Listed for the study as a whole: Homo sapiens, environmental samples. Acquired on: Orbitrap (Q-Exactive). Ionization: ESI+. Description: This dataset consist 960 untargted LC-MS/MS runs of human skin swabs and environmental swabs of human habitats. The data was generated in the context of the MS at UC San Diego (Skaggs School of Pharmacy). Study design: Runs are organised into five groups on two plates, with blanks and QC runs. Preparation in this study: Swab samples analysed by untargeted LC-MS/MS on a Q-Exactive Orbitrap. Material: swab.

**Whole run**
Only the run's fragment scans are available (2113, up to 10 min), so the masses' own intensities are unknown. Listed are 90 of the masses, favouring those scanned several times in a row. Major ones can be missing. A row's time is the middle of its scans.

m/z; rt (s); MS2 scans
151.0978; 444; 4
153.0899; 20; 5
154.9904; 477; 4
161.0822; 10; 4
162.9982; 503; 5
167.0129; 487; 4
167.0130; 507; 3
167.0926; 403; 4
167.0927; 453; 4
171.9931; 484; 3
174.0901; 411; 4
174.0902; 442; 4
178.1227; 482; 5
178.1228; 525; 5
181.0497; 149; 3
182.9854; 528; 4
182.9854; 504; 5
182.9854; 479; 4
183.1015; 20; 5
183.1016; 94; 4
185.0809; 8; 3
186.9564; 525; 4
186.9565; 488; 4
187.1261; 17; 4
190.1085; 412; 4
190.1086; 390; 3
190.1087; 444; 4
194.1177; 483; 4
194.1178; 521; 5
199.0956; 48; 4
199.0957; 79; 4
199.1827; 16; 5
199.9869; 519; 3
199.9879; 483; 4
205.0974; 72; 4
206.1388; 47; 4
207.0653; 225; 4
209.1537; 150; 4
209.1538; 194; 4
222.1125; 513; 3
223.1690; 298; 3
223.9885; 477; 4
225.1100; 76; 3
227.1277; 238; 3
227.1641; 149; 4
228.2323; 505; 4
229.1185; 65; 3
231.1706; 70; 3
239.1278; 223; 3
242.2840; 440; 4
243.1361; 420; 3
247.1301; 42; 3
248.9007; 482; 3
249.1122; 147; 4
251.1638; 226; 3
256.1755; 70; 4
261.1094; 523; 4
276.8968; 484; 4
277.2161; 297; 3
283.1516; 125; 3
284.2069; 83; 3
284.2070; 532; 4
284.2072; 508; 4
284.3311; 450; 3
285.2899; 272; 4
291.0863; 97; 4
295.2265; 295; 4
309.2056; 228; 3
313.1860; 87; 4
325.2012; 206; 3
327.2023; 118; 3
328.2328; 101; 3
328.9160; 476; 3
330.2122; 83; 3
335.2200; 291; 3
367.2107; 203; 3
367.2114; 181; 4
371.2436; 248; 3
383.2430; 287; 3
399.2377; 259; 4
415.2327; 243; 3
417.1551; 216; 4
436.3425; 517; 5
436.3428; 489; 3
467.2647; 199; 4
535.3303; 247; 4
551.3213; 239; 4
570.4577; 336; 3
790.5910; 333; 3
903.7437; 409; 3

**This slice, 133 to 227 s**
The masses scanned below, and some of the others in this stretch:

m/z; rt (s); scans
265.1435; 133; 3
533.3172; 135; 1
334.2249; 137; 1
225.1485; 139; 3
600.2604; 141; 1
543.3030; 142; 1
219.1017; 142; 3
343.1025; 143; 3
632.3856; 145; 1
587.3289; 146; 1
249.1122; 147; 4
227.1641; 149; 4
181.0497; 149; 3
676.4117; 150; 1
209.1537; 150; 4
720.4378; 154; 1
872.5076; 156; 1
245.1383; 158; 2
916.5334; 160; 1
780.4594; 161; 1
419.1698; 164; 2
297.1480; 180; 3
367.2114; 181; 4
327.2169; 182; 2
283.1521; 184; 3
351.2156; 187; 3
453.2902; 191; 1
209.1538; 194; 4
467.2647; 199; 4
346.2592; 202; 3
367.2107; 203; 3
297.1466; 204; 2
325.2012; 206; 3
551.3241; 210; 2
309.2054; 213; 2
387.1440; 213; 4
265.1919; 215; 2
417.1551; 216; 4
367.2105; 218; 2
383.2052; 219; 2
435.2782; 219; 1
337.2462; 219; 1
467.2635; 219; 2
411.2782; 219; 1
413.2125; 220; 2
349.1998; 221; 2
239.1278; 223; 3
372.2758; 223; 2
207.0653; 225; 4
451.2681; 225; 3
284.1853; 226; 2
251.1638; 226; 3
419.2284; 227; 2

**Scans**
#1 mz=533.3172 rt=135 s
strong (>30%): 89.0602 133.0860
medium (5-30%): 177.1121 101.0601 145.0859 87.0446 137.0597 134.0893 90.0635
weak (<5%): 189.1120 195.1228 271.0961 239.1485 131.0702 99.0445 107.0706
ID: Tentatively OCCOCCOCCOCC(COCCOCCO)(COCCOCCO)COCCOCCO or a related isomer (C23H48O13, [M+H]+).

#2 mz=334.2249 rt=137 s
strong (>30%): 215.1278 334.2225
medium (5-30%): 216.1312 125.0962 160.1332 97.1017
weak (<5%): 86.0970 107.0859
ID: By mass alone: 125.0962 C8H13O+, 97.1017 C7H13+.

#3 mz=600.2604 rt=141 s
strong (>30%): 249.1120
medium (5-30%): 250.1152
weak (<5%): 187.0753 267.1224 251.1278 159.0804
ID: Ranked ion formulas (unconfirmed): C23H42N3O15+ 0.56. The first would be C23H41N3O15 as [M+H]+.

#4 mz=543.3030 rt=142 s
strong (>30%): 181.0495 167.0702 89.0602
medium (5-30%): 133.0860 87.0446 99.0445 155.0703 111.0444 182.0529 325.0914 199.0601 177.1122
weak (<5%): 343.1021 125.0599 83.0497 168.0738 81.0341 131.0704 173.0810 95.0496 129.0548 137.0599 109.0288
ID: By mass alone: 155.0703 C8H11O3+, 133.0860 C6H13O3+, 99.0445 C5H7O2+, 89.0602 C4H9O2+, 87.0446 C4H7O2+.

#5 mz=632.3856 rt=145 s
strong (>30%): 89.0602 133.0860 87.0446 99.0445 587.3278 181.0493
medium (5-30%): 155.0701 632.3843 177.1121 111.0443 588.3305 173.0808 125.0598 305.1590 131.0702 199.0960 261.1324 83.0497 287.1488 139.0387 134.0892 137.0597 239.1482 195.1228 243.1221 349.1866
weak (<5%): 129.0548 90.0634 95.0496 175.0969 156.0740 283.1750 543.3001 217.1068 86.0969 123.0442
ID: Neutral losses: C2H7N to 587.3278. Ion formula probably C28H58NO14+. Another ion of the same compound would help confirm this.

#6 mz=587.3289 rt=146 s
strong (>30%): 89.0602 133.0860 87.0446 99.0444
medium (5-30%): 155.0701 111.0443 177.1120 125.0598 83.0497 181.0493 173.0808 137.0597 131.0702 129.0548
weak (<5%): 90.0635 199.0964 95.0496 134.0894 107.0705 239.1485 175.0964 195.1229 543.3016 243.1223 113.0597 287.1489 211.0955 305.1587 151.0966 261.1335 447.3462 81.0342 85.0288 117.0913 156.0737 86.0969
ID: Likely formula C26H50O14 ([M+H]+, ion C26H51O14+).
Candidates for C26H50O14 [M+H]+, with the chance of each:
OCCOCCOCCOCCOCCOC1COC2C(OCCOCCOCCOCCOCCO)COC12 (in silico): 9%
O=C(CCCCC(=O)OCCOCCOCCOCCOCCO)OCCOCCOCCOCCOCCO (in silico): 4%
none of these: 87%

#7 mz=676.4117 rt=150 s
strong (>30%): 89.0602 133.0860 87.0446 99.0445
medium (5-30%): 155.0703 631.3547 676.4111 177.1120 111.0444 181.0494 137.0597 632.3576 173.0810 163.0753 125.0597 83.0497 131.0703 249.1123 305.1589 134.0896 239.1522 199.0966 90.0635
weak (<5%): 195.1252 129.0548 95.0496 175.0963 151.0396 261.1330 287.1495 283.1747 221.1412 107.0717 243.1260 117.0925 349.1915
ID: Neutral losses: C2H7N to 631.3547. Ion formula probably C30H62NO15+.
Candidates for C30H58O15 [M+NH4]+, with the chance of each:
CCOCCOCCOCCOCCOCCOC1COC2C(OCCOCCOCCOCCOCCOCCO)COC12 (in silico): 12%
none of these: 88%

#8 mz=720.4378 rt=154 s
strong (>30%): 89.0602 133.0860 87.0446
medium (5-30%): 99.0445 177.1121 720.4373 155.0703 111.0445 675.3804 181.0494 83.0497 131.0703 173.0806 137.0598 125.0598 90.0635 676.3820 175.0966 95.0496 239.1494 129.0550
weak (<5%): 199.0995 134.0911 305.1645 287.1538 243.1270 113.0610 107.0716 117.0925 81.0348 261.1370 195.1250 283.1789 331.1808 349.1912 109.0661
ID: Neutral losses: C2H7N to 675.3804. By mass alone: 133.0860 C6H13O3+, 111.0445 C6H7O2+, 99.0445 C5H7O2+, 89.0602 C4H9O2+, 87.0446 C4H7O2+. Ranked ion formulas (unconfirmed): C32H66NO16+ 0.40.

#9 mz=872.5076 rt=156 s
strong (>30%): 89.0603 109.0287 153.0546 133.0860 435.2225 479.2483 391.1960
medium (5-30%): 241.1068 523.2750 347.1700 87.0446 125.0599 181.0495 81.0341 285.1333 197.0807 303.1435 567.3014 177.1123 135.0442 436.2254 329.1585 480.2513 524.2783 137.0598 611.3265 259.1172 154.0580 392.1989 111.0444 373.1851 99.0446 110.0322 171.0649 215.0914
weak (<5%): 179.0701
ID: By mass alone: 133.0860 C6H13O3+, 125.0599 C7H9O2+, 109.0287 C6H5O2+, 89.0603 C4H9O2+, 87.0446 C4H7O2+.

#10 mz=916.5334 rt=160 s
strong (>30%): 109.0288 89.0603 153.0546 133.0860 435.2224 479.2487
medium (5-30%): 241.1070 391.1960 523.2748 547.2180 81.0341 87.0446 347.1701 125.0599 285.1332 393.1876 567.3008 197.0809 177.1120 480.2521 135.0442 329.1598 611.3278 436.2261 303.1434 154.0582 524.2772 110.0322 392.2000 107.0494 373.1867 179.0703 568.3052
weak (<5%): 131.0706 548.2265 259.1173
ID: By mass alone: 153.0546 C8H9O3+, 133.0860 C6H13O3+, 109.0288 C6H5O2+, 89.0603 C4H9O2+, 81.0341 C5H5O+.

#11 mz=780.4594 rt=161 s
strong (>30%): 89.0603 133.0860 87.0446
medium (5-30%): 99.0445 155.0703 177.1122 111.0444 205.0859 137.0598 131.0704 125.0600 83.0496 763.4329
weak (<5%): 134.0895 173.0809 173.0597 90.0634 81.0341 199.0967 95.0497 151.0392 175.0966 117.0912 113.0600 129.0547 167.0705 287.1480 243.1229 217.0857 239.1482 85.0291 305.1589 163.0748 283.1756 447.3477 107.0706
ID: By mass alone: 133.0860 C6H13O3+, 111.0444 C6H7O2+, 99.0445 C5H7O2+, 89.0603 C4H9O2+, 87.0446 C4H7O2+.

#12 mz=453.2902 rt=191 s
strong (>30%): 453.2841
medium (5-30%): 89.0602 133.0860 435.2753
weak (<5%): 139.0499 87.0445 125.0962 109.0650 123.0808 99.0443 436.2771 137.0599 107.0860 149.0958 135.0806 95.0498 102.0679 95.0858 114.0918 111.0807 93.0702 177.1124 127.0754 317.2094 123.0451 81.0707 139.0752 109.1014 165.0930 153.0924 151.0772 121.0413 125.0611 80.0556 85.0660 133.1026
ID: By mass alone: 139.0499 C6H7N2O2+, 133.0860 C6H13O3+, 125.0962 C8H13O+, 89.0602 C4H9O2+, 87.0445 C4H7O2+.

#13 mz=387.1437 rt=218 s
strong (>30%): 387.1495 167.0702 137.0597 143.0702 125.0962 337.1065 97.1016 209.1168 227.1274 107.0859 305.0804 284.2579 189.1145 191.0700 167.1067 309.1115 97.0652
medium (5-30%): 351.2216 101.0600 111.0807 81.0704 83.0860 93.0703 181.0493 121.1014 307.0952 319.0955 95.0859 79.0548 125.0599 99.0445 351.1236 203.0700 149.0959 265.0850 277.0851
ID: Neutral losses: 2 H2O to 351.1236. By mass alone: 125.0962 C8H13O+, 107.0859 C8H11+, 101.0600 C5H9O2+, 97.1016 C7H13+, 97.0652 C6H9O+. Ranked ion formulas (unconfirmed): C21H23O7+ 0.83. The first would be C21H22O7 as [M+H]+.

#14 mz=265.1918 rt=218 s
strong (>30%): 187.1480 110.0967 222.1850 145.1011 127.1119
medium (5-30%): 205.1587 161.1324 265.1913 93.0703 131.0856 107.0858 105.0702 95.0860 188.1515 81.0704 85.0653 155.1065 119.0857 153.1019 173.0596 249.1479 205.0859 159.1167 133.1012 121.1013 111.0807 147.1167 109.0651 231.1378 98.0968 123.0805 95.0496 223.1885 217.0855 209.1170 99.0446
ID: Neutral losses: HNCO to 222.1850. Ranked ion formulas (unconfirmed): C15H25N2O2+ 0.81. If C15H25N2O2+: fragment formulas: 222.1850 C14H24NO+, 187.1480 C14H19+, 110.0967 C7H12N+.

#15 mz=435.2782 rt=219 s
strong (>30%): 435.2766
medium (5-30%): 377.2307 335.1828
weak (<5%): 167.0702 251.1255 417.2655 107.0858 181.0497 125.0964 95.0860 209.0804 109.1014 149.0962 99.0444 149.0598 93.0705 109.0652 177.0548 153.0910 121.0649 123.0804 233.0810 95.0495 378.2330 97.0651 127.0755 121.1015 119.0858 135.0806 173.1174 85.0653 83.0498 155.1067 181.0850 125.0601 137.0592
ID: By mass alone: 149.0962 C10H13O+, 125.0964 C8H13O+, 109.1014 C8H13+, 107.0858 C8H11+, 95.0860 C7H11+.

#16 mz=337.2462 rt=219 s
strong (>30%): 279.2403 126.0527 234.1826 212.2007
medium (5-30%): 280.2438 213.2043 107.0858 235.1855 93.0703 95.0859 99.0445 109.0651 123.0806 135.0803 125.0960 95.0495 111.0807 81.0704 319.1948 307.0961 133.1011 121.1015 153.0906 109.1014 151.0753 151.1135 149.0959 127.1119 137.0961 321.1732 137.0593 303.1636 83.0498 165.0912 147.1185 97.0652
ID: By mass alone: 109.0651 C7H9O+, 107.0858 C8H11+, 99.0445 C5H7O2+, 95.0859 C7H11+, 93.0703 C7H9+.

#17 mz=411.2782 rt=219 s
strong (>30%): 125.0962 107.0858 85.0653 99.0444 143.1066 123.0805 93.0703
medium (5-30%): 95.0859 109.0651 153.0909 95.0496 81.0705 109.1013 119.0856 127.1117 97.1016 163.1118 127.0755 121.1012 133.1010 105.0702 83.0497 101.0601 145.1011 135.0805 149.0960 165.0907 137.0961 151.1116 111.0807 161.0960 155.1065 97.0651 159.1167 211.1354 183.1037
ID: By mass alone: 125.0962 C8H13O+, 123.0805 C8H11O+, 107.0858 C8H11+, 99.0444 C5H7O2+, 85.0653 C5H9O+.

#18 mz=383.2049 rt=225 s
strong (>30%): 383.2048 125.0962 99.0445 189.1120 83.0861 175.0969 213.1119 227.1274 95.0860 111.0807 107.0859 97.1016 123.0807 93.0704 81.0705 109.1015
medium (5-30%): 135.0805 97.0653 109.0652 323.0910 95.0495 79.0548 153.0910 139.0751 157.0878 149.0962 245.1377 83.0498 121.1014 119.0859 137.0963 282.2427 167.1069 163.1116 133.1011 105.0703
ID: [M+Na]+ of C18H32O7; best candidate, uncertain: Tributyl citrate, CCCCOC(=O)CC(O)(CC(=O)OCCCC)C(=O)OCCCC. The call may need more than this one scan.
Candidates for C18H32O7 [M+Na]+, with the chance of each:
Tributyl citrate, CCCCOC(=O)CC(O)(CC(=O)OCCCC)C(=O)OCCCC: 51%
none of these: 49%

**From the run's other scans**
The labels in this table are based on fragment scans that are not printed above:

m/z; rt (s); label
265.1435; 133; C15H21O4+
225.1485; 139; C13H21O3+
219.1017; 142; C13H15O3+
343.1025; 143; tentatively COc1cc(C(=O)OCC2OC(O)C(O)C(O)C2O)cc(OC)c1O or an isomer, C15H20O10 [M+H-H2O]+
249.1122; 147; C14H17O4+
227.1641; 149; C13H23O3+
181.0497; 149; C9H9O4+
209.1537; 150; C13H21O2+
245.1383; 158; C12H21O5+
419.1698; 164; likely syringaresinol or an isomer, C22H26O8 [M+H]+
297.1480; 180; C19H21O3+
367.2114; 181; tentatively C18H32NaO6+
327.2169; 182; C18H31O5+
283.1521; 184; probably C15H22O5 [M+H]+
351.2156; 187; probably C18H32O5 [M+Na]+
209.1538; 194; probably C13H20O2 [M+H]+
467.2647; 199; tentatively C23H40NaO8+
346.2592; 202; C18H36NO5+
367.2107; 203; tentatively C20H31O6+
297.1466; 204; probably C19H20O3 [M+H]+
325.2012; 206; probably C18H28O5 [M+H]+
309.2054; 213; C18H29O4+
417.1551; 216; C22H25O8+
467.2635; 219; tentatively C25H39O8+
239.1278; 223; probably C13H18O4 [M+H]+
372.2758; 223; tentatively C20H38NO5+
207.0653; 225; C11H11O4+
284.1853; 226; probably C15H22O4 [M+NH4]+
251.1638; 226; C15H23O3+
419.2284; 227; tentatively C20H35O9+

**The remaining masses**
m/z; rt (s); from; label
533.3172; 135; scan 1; tentatively OCCOCCOCCOCC(COCCOCCO)(COCCOCCO)COCCOCCO or an isomer, C23H48O13 [M+H]+, usually a lab contaminant
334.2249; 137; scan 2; unknown
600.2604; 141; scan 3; unknown
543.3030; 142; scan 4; unknown
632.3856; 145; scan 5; tentatively C28H58NO14+
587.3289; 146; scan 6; probably C26H50O14 [M+H]+
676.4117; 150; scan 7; tentatively C30H62NO15+
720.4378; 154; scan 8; unknown
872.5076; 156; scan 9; unknown
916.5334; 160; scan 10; unknown
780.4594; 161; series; likely a PEG-type polymer or detergent, one of a series 44.026 Da apart in neutral mass
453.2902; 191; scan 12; unknown
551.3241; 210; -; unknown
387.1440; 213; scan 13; unknown
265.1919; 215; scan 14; unknown
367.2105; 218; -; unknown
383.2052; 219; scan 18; tentatively Tributyl citrate, C18H32O7 [M+Na]+, usually a lab contaminant
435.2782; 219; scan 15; unknown
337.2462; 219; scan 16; unknown
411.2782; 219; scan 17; unknown
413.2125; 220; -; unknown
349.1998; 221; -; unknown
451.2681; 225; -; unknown